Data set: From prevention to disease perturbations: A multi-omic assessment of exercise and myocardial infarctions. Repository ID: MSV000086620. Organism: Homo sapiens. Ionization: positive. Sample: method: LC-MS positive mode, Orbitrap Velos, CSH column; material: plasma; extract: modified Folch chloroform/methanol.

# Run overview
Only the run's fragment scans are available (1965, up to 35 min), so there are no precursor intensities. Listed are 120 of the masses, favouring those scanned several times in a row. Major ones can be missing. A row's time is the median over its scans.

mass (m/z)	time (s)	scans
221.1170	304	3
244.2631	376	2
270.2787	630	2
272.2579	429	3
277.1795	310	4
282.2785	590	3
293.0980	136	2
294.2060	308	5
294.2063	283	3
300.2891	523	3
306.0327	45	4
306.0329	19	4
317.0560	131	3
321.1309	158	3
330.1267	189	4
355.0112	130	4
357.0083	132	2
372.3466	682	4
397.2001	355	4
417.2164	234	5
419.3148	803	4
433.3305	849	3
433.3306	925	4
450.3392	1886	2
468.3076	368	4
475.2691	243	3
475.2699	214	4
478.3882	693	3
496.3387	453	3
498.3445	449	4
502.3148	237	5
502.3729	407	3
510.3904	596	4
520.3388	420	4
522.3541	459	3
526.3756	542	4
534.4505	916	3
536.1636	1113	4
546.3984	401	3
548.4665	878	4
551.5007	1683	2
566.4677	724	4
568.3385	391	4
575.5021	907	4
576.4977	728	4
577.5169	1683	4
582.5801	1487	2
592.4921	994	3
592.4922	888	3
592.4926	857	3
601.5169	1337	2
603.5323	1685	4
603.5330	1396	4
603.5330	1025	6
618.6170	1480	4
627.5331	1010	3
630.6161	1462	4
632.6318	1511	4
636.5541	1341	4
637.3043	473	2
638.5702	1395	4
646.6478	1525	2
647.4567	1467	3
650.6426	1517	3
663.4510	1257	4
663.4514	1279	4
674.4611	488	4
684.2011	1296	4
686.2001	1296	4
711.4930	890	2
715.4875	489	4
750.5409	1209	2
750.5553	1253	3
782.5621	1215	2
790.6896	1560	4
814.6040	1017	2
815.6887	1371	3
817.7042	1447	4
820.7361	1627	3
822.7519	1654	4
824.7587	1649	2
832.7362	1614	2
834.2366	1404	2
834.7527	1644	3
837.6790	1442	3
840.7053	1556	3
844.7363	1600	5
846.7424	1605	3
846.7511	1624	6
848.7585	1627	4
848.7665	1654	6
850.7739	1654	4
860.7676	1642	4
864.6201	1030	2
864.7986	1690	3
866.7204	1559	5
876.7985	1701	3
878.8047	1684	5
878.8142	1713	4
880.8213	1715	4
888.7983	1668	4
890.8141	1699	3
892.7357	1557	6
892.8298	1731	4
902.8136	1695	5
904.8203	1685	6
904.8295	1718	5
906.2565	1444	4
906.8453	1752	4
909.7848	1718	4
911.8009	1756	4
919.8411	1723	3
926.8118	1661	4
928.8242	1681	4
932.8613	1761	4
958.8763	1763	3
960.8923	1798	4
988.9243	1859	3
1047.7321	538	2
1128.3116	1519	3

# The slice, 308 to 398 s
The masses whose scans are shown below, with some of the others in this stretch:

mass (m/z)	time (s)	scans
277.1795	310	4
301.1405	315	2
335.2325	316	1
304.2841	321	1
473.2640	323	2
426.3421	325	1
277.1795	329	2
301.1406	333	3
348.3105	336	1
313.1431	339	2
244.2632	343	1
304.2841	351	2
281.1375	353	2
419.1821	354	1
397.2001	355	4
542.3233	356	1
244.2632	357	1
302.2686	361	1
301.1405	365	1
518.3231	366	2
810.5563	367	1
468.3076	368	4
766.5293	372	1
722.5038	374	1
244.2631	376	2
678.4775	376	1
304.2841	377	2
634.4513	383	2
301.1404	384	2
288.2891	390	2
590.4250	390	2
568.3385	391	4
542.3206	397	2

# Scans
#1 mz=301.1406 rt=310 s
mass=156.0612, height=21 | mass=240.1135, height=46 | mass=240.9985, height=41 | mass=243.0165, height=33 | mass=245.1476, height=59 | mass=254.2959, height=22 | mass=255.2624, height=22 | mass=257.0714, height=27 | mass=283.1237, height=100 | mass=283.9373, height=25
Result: Composition C16H22NaO4+; not identified further. Another ion of the same compound would help confirm this.

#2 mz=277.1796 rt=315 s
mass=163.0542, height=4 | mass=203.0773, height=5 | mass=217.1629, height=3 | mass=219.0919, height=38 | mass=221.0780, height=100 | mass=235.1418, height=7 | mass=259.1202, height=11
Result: Composition C17H25O3+; not identified further. A better scan would help confirm this. Much of the strong signal is not assigned to this ion.

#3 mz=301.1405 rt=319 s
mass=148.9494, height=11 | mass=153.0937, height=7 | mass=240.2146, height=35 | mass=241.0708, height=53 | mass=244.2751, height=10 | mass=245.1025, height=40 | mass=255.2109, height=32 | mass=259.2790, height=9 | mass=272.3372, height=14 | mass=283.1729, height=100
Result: Composition C16H22NaO4+; not identified further. Another ion of the same compound would help confirm this.

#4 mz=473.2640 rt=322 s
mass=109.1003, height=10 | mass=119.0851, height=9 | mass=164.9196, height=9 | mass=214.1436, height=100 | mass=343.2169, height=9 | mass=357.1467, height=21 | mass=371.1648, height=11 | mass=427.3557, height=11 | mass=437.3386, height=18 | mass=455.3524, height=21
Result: Tentative composition C26H37N2O6+. A better scan would help confirm this. Estimated probability 0.69.
Annotated peaks: 109.1003 = C8H13+ | 119.0851 = C9H11+ | 214.1436 = C11H20NO3+ | 343.2169 = C24H27N2+

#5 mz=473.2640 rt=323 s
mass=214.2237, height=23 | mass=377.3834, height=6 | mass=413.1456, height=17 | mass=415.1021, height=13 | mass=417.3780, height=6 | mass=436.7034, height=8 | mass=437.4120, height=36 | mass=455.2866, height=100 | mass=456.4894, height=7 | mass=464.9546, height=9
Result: Tentative composition C26H37N2O6+. A better scan would help confirm this. Much of the strong signal is not assigned to this ion.

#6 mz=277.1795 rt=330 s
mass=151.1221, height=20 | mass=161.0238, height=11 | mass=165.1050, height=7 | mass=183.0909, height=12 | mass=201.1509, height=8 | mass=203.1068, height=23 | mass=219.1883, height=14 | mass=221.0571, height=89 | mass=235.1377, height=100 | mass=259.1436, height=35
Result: Composition C17H25O3+; not identified further. A better scan would help confirm this. Much of the strong signal is not assigned to this ion.

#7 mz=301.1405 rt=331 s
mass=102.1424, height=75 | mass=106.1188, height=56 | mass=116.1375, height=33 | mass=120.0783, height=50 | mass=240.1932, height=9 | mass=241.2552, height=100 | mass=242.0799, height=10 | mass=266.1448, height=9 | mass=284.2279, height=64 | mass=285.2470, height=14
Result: Tentative composition C16H22NaO4+. A better scan would help confirm this.

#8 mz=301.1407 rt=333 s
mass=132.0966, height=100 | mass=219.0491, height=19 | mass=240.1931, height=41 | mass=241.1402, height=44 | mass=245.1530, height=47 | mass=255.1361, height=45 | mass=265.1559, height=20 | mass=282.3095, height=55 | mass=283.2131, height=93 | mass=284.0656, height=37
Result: Tentative composition C16H22NaO4+. A better scan would help confirm this.

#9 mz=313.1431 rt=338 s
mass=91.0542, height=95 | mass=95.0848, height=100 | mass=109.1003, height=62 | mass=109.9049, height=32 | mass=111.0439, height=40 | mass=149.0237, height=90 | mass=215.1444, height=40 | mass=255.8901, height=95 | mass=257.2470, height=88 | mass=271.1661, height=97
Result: Composition C19H21O4+; not identified further. A better scan would help confirm this.

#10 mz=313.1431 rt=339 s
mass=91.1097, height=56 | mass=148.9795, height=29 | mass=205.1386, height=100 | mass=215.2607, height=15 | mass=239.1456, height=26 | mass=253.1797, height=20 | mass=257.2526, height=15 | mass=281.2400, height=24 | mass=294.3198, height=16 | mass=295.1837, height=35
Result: Tentative composition C19H21O4+. A better scan would help confirm this. Much of the strong signal is not assigned to this ion.

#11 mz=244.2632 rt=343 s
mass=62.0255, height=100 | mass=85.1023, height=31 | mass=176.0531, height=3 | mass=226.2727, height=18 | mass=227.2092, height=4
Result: Tentative composition C15H34NO+. A better scan would help confirm this. Much of the strong signal is not assigned to this ion.

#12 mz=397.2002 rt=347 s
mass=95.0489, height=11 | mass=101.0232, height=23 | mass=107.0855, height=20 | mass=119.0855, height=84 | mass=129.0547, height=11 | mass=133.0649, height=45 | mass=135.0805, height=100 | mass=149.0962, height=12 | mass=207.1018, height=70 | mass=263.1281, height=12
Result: Tentative composition C24H29O5+. Estimated probability 0.58.
Annotated peaks: 95.0489 = C6H7O+ | 101.0232 = C4H5O3+ | 107.0855 = C8H11+ | 119.0855 = C9H11+ | 129.0547 = C6H9O3+ | 133.0649 = C9H9O+ | 135.0805 = C9H11O+ | 149.0962 = C10H13O+ | 207.1018 = C12H15O3+ (C12H14O2 lost) | 263.1281 = C15H19O4+ (C9H10O lost)
Chance of each structure for C24H30O6 [M+H-H2O]+: Dimethyldibenzylidene sorbitol, Cc1ccc(C2OC3COC(c4ccc(C)c(C)c4)OC3C(C(O)CO)O2)cc1C, p=0.10 | Cc1cc(C)cc(C2OC3COC(c4cc(C)cc(C)c4)OC3C(C(O)CO)O2)c1, p=0.03 | none of these, p=0.87

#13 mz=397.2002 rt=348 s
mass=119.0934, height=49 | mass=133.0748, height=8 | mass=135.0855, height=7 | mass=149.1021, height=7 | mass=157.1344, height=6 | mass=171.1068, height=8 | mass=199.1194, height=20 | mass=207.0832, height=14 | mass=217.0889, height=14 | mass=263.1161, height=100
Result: Composition C24H29O5+; not identified further. A better scan would help confirm this. Much of the strong signal is not assigned to this ion.

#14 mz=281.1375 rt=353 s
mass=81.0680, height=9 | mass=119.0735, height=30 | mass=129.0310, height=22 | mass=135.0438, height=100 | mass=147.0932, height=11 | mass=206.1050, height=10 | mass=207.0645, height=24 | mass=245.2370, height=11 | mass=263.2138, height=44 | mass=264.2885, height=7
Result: Ion C15H21O5+, likely [M+H]+ of C15H20O5; structure open. Estimated probability 0.74.
Annotated peaks: 135.0438 = C8H7O2+ (C7H14O3 lost) | 207.0645 = C11H11O4+ (C4H10O lost)

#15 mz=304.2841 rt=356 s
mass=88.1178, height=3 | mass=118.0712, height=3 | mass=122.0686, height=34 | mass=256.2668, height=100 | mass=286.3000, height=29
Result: Tentative composition C17H38NO3+. A better scan would help confirm this. Much of the strong signal is not assigned to this ion.

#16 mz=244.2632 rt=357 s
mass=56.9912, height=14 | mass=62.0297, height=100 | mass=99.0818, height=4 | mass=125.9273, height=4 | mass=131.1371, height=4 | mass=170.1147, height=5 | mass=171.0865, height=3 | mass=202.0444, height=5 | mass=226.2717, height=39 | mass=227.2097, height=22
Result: Tentative composition C15H34NO+. A better scan would help confirm this. Much of the strong signal is not assigned to this ion.

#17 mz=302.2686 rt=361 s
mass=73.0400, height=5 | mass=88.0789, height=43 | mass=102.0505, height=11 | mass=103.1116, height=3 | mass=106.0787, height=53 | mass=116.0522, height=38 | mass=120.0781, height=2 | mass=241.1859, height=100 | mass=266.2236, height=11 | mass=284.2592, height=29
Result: Composition C17H36NO3+; not identified further. A better scan would help confirm this. Much of the strong signal is not assigned to this ion.

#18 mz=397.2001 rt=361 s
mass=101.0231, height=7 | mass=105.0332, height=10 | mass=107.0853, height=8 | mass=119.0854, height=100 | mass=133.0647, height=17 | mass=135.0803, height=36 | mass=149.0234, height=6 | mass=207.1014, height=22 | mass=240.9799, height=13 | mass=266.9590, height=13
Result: Tentative composition C24H29O5+. Estimated probability 0.74.
Annotated peaks: 101.0231 = C4H5O3+ | 105.0332 = C7H5O+ | 107.0853 = C8H11+ | 119.0854 = C9H11+ | 133.0647 = C9H9O+ | 135.0803 = C9H11O+ | 149.0234 = C8H5O3+ | 207.1014 = C12H15O3+ (C12H14O2 lost)

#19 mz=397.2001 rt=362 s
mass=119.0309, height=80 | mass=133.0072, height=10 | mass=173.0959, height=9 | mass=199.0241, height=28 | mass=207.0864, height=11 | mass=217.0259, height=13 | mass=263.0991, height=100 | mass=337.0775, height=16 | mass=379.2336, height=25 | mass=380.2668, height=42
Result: Composition C24H29O5+; not identified further. A better scan would help confirm this. Much of the strong signal is not assigned to this ion.

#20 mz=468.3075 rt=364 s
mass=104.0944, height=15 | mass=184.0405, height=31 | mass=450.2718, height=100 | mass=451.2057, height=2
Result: Composition C22H47NO7P+; not identified further. A better scan would help confirm this. Estimated probability 0.90.

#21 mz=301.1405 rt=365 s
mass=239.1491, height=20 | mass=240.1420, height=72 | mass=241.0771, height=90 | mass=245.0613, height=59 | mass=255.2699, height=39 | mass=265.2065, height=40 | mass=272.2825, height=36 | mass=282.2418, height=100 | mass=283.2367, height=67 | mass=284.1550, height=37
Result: Tentative composition C16H22NaO4+. A better scan would help confirm this.

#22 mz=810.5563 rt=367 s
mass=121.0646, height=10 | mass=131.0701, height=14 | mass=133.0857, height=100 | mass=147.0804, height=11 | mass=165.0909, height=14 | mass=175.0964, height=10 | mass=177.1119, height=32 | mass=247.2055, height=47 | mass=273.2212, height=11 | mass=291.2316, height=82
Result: [M+NH4]+ of C41H76O14; a weak lead is CCCCCCCCCc1ccc(OCCOCCOCCOCCOCCOCCOCCOCCOCCOCCOCCOCCOCCO)cc1 or something close to it. Estimated probability 0.53.
Annotated peaks: 121.0646 = C8H9O+ | 131.0701 = C6H11O3+ | 133.0857 = C6H13O3+ | 147.0804 = C10H11O+ | 165.0909 = C10H13O2+ | 175.0964 = C8H15O4+ | 177.1119 = C8H17O4+ | 247.2055 = C17H27O+ | 273.2212 = C19H29O+ | 291.2316 = C19H31O2+
Chance of each structure for C41H76O14 [M+NH4]+: CCCCCCCCCc1ccc(OCCOCCOCCOCCOCCOCCOCCOCCOCCOCCOCCOCCOCCO)cc1, p=0.38 | CCC(C)CCC(CC)c1ccc(OCCOCCOCCOCCOCCOCCOCCOCCOCCOCCOCCOCCOCCO)cc1, p=0.06 | CCCCCCC(C)(C)c1ccc(OCCOCCOCCOCCOCCOCCOCCOCCOCCOCCOCCOCCOCCO)cc1, p=0.05 | CCCCCC(C)(CC)c1ccc(OCCOCCOCCOCCOCCOCCOCCOCCOCCOCCOCCOCCOCCO)cc1, p=0.04 | none of these, p=0.47

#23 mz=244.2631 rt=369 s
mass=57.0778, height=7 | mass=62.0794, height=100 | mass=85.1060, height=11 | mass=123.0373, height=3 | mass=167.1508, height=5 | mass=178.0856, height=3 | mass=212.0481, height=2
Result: Tentative composition C15H34NO+. Much of the strong signal is not assigned to this ion.

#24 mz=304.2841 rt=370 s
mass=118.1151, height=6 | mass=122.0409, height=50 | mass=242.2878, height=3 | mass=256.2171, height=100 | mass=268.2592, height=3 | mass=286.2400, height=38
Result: Tentative composition C17H38NO3+. A better scan would help confirm this. Much of the strong signal is not assigned to this ion.

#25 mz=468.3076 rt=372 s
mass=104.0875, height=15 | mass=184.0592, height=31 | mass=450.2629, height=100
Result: Composition C22H47NO7P+; not identified further. A better scan would help confirm this. Much of the strong signal is not assigned to this ion.

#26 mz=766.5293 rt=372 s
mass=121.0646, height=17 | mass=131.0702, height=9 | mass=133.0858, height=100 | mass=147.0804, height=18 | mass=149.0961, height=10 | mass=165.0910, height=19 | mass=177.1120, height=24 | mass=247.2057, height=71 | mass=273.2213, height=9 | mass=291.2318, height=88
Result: [M+NH4]+ of C39H72O13; a weak lead is CCCCCCCCCc1ccc(OCCOCCOCCOCCOCCOCCOCCOCCOCCOCCOCCOCCO)cc1 or something close to it. Estimated probability 0.53.
Annotated peaks: 121.0646 = C8H9O+ | 131.0702 = C6H11O3+ | 133.0858 = C6H13O3+ | 147.0804 = C10H11O+ | 149.0961 = C10H13O+ | 165.0910 = C10H13O2+ | 177.1120 = C8H17O4+ | 247.2057 = C17H27O+ | 273.2213 = C19H29O+ | 291.2318 = C19H31O2+
Chance of each structure for C39H72O13 [M+NH4]+: CCCCCCCCCc1ccc(OCCOCCOCCOCCOCCOCCOCCOCCOCCOCCOCCOCCO)cc1, p=0.36 | CCC(C)CCC(CC)c1ccc(OCCOCCOCCOCCOCCOCCOCCOCCOCCOCCOCCOCCO)cc1, p=0.04 | CCCCCCC(C)(C)c1ccc(OCCOCCOCCOCCOCCOCCOCCOCCOCCOCCOCCOCCO)cc1, p=0.03 | none of these, p=0.57

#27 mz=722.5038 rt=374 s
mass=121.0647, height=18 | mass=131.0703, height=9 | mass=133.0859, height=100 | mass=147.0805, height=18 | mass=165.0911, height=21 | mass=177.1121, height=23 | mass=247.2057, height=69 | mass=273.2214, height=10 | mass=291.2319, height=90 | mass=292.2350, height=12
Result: [M+NH4]+ of C37H68O12; a weak lead is CCCCCCCCCc1ccc(OCCOCCOCCOCCOCCOCCOCCOCCOCCOCCOCCO)cc1 or something close to it. Estimated probability 0.53.
Annotated peaks: 121.0647 = C8H9O+ | 131.0703 = C6H11O3+ | 133.0859 = C6H13O3+ | 147.0805 = C10H11O+ | 165.0911 = C10H13O2+ | 177.1121 = C8H17O4+ | 247.2057 = C17H27O+ | 273.2214 = C19H29O+ | 291.2319 = C19H31O2+
Chance of each structure for C37H68O12 [M+NH4]+: CCCCCCCCCc1ccc(OCCOCCOCCOCCOCCOCCOCCOCCOCCOCCOCCO)cc1, p=0.39 | CCCCCCC(C)(C)c1ccc(OCCOCCOCCOCCOCCOCCOCCOCCOCCOCCOCCO)cc1, p=0.05 | CCC(C)CCC(CC)c1ccc(OCCOCCOCCOCCOCCOCCOCCOCCOCCOCCOCCO)cc1, p=0.05 | CCCCCC(C)(CC)c1ccc(OCCOCCOCCOCCOCCOCCOCCOCCOCCOCCOCCO)cc1, p=0.04 | none of these, p=0.47

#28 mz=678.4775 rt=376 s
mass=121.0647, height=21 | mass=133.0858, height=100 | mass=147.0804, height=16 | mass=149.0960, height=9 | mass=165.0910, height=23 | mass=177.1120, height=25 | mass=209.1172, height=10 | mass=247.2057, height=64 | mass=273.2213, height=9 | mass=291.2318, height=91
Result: [M+NH4]+ of C35H64O11; a weak lead is CCCCCCCCCc1ccc(OCCOCCOCCOCCOCCOCCOCCOCCOCCOCCO)cc1 or something close to it. Estimated probability 0.53.
Annotated peaks: 121.0647 = C8H9O+ | 133.0858 = C6H13O3+ | 147.0804 = C10H11O+ | 149.0960 = C10H13O+ | 165.0910 = C10H13O2+ | 177.1120 = C8H17O4+ | 209.1172 = C12H17O3+ | 247.2057 = C17H27O+ | 273.2213 = C19H29O+ | 291.2318 = C19H31O2+
Chance of each structure for C35H64O11 [M+NH4]+: CCCCCCCCCc1ccc(OCCOCCOCCOCCOCCOCCOCCOCCOCCOCCO)cc1, p=0.34 | CC(C)CC(C)CC(C)c1ccc(OCCOCCOCCOCCOCCOCCOCCOCCOCCOCCO)cc1, p=0.06 | CCC(C)CCC(CC)c1ccc(OCCOCCOCCOCCOCCOCCOCCOCCOCCOCCO)cc1, p=0.06 | CCCCCCC(C)(C)c1ccc(OCCOCCOCCOCCOCCOCCOCCOCCOCCOCCO)cc1, p=0.04 | CC(C)CCCCCCc1ccc(OCCOCCOCCOCCOCCOCCOCCOCCOCCOCCO)cc1, p=0.03 | none of these, p=0.47

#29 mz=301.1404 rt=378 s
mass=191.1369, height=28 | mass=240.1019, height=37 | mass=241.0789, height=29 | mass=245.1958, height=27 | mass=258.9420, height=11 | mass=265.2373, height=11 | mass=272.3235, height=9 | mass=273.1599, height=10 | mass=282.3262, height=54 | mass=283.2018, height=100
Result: Tentative composition C16H22NaO4+. Another ion of the same compound would help confirm this.

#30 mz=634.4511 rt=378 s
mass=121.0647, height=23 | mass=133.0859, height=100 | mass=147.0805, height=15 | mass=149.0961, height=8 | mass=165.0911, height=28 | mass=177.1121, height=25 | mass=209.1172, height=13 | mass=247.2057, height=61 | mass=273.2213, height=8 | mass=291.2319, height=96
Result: Tentatively Nonoxynol-9, CCCCCCCCCc1ccc(OCCOCCOCCOCCOCCOCCOCCOCCOCCO)cc1 (C33H60O10, [M+NH4]+). Estimated probability 0.52.
Annotated peaks: 121.0647 = C8H9O+ | 133.0859 = C6H13O3+ | 147.0805 = C10H11O+ | 149.0961 = C10H13O+ | 165.0911 = C10H13O2+ | 177.1121 = C8H17O4+ | 209.1172 = C12H17O3+ | 247.2057 = C17H27O+ | 273.2213 = C19H29O+ | 291.2319 = C19H31O2+
Chance of each structure for C33H60O10 [M+NH4]+: Nonoxynol-9, CCCCCCCCCc1ccc(OCCOCCOCCOCCOCCOCCOCCOCCOCCO)cc1, p=0.52 | CCC(C)CCC(CC)c1ccc(OCCOCCOCCOCCOCCOCCOCCOCCOCCO)cc1, p=0.07 | CCC(C)CC(C)(CC)c1ccc(OCCOCCOCCOCCOCCOCCOCCOCCOCCO)cc1, p=0.06 | CCCCCCC(C)(C)c1ccc(OCCOCCOCCOCCOCCOCCOCCOCCOCCO)cc1, p=0.05 | none of these, p=0.30

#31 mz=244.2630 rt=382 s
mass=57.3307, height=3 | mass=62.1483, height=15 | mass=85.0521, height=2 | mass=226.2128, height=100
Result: Tentative composition C15H34NO+. A better scan would help confirm this. Much of the strong signal is not assigned to this ion.

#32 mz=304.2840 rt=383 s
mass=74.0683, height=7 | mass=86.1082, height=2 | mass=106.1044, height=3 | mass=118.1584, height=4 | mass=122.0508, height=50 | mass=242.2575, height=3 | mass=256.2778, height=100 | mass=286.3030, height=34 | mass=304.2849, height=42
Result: Tentative composition C17H38NO3+. A better scan would help confirm this.

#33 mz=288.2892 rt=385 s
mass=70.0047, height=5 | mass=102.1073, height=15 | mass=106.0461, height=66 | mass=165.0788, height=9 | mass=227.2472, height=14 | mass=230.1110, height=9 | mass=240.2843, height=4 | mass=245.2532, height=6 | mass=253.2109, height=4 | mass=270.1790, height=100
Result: Tentative composition C17H38NO2+.

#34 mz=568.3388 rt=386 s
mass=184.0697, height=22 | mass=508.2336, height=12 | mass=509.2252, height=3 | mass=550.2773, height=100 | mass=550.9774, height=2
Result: Composition C30H51NO7P+; not identified further. A better scan would help confirm this. Much of the strong signal is not assigned to this ion.

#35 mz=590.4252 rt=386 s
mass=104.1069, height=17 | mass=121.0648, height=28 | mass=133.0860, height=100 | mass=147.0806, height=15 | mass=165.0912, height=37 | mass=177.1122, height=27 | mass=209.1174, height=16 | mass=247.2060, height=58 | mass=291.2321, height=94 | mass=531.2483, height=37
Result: [M+NH4]+ of C31H56O9; a weak lead is CCCCCCCCCc1ccc(OCCOCCOCCOCCOCCOCCOCCOCCO)cc1 or something close to it. Estimated probability 0.52.
Annotated peaks: 121.0648 = C8H9O+ | 147.0806 = C10H11O+ | 165.0912 = C10H13O2+ | 209.1174 = C12H17O3+ | 247.2060 = C17H27O+ | 291.2321 = C19H31O2+
Chance of each structure for C31H56O9 [M+NH4]+: CCCCCCCCCc1ccc(OCCOCCOCCOCCOCCOCCOCCOCCO)cc1, p=0.40 | CCCCCCC(C)(C)c1ccc(OCCOCCOCCOCCOCCOCCOCCOCCO)cc1, p=0.08 | CCCCC(CCCC)c1ccc(OCCOCCOCCOCCOCCOCCOCCOCCO)cc1, p=0.04 | CCC(C)CCC(CC)c1ccc(OCCOCCOCCOCCOCCOCCOCCOCCO)cc1, p=0.04 | none of these, p=0.44

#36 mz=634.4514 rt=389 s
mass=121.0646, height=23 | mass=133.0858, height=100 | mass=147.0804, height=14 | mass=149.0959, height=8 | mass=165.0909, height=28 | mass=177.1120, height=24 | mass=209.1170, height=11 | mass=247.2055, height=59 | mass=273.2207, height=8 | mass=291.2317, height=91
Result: Tentatively Nonoxynol-9, CCCCCCCCCc1ccc(OCCOCCOCCOCCOCCOCCOCCOCCOCCO)cc1 (C33H60O10, [M+NH4]+). Estimated probability 0.52. Class: Phenol ethers.
Annotated peaks: 121.0646 = C8H9O+ | 133.0858 = C6H13O3+ | 147.0804 = C10H11O+ | 149.0959 = C10H13O+ | 165.0909 = C10H13O2+ | 177.1120 = C8H17O4+ | 209.1170 = C12H17O3+ | 247.2055 = C17H27O+ | 273.2207 = C19H29O+ | 291.2317 = C19H31O2+
Chance of each structure for C33H60O10 [M+NH4]+: Nonoxynol-9, CCCCCCCCCc1ccc(OCCOCCOCCOCCOCCOCCOCCOCCOCCO)cc1, p=0.52 | CCC(C)CCC(CC)c1ccc(OCCOCCOCCOCCOCCOCCOCCOCCOCCO)cc1, p=0.07 | CCC(C)CC(C)(CC)c1ccc(OCCOCCOCCOCCOCCOCCOCCOCCOCCO)cc1, p=0.06 | CCCCCCC(C)(C)c1ccc(OCCOCCOCCOCCOCCOCCOCCOCCOCCO)cc1, p=0.05 | none of these, p=0.30

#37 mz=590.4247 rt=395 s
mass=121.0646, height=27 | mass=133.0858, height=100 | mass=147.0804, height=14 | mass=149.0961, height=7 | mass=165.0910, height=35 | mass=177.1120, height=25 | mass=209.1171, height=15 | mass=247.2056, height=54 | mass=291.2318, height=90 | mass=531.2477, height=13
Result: [M+NH4]+ of C31H56O9; a weak lead is CCCCCCCCCc1ccc(OCCOCCOCCOCCOCCOCCOCCOCCO)cc1 or something close to it. Estimated probability 0.52.
Annotated peaks: 121.0646 = C8H9O+ | 147.0804 = C10H11O+ | 149.0961 = C10H13O+ | 165.0910 = C10H13O2+ | 209.1171 = C12H17O3+ | 247.2056 = C17H27O+ | 291.2318 = C19H31O2+
Chance of each structure for C31H56O9 [M+NH4]+: CCCCCCCCCc1ccc(OCCOCCOCCOCCOCCOCCOCCOCCO)cc1, p=0.40 | CCCCCCC(C)(C)c1ccc(OCCOCCOCCOCCOCCOCCOCCOCCO)cc1, p=0.08 | CCCCC(CCCC)c1ccc(OCCOCCOCCOCCOCCOCCOCCOCCO)cc1, p=0.04 | CCC(C)CCC(CC)c1ccc(OCCOCCOCCOCCOCCOCCOCCOCCO)cc1, p=0.04 | none of these, p=0.44

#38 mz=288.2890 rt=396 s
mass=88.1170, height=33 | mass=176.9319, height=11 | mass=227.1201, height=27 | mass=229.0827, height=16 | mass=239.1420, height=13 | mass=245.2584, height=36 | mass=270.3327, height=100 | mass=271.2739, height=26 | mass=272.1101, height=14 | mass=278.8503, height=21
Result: Tentative composition C17H38NO2+. Much of the strong signal is not assigned to this ion.

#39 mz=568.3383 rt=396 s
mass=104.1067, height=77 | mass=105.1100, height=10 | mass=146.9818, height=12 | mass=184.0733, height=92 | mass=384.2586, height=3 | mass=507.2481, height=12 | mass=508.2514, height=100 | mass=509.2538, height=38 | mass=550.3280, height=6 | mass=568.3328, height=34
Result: Tentatively the lipid LPC 22:6 (C30H50NO7P, [M+H]+). Estimated probability 0.56.
Annotated peaks: 104.1067 = C5H14NO+ | 184.0733 = C5H15NO4P+ | 550.3280 = C30H49NO6P+ (H2O lost) | 568.3328 = precursor

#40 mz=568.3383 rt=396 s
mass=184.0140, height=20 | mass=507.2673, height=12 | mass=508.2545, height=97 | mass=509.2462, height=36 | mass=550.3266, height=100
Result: Composition C30H51NO7P+; not identified further. A better scan would help confirm this.

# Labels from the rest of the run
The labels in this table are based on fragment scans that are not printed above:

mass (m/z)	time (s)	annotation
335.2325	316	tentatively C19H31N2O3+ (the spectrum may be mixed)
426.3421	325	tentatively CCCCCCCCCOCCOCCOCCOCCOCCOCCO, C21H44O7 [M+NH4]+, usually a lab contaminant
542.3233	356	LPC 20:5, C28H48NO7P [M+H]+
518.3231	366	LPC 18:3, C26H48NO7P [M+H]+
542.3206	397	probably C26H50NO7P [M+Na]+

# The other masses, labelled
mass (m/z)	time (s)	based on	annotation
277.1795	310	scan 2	probably C17H25O3+ (the spectrum may be mixed)
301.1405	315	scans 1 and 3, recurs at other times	probably C16H22NaO4+ (perhaps background, or a peak's tail)
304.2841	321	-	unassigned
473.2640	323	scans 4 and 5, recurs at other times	tentatively C26H37N2O6+ (perhaps background, or a peak's tail)
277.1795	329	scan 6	probably C17H25O3+ (the spectrum may be mixed)
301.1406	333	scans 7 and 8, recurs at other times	tentatively C16H22NaO4+ (perhaps background, or a peak's tail)
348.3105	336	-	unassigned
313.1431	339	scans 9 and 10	probably C19H21O4+
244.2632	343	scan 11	tentatively C15H34NO+ (the spectrum may be mixed)
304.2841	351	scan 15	tentatively C17H38NO3+ (the spectrum may be mixed)
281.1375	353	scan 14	probably C15H20O5 [M+H]+
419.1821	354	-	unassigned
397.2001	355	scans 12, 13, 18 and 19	tentatively C24H29O5+
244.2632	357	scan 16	tentatively C15H34NO+ (the spectrum may be mixed)
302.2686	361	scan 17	probably C17H36NO3+ (the spectrum may be mixed)
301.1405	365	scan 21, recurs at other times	tentatively C16H22NaO4+ (perhaps background, or a peak's tail)
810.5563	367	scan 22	tentatively CCCCCCCCCc1ccc(OCCOCCOCCOCCOCCOCCOCCOCCOCCOCCOCCOCCOCCO)cc1 or an isomer, C41H76O14 [M+NH4]+, usually a lab contaminant
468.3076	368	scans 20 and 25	probably C22H47NO7P+
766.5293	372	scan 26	tentatively CCCCCCCCCc1ccc(OCCOCCOCCOCCOCCOCCOCCOCCOCCOCCOCCOCCO)cc1 or an isomer, C39H72O13 [M+NH4]+, usually a lab contaminant
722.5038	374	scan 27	tentatively CCCCCCCCCc1ccc(OCCOCCOCCOCCOCCOCCOCCOCCOCCOCCOCCO)cc1 or an isomer, C37H68O12 [M+NH4]+, usually a lab contaminant
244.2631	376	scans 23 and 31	tentatively C15H34NO+ (the spectrum may be mixed)
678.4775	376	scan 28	tentatively CCCCCCCCCc1ccc(OCCOCCOCCOCCOCCOCCOCCOCCOCCOCCO)cc1 or an isomer, C35H64O11 [M+NH4]+, usually a lab contaminant
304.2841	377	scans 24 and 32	tentatively C17H38NO3+ (the spectrum may be mixed)
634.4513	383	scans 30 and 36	tentatively Nonoxynol-9, C33H60O10 [M+NH4]+, usually a lab contaminant
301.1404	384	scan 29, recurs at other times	tentatively C16H22NaO4+ (perhaps background, or a peak's tail)
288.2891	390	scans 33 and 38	tentatively C17H38NO2+
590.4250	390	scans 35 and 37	tentatively CCCCCCCCCc1ccc(OCCOCCOCCOCCOCCOCCOCCOCCO)cc1 or an isomer, C31H56O9 [M+NH4]+, usually a lab contaminant
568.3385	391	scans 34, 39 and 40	tentatively LPC 22:6, C30H50NO7P [M+H]+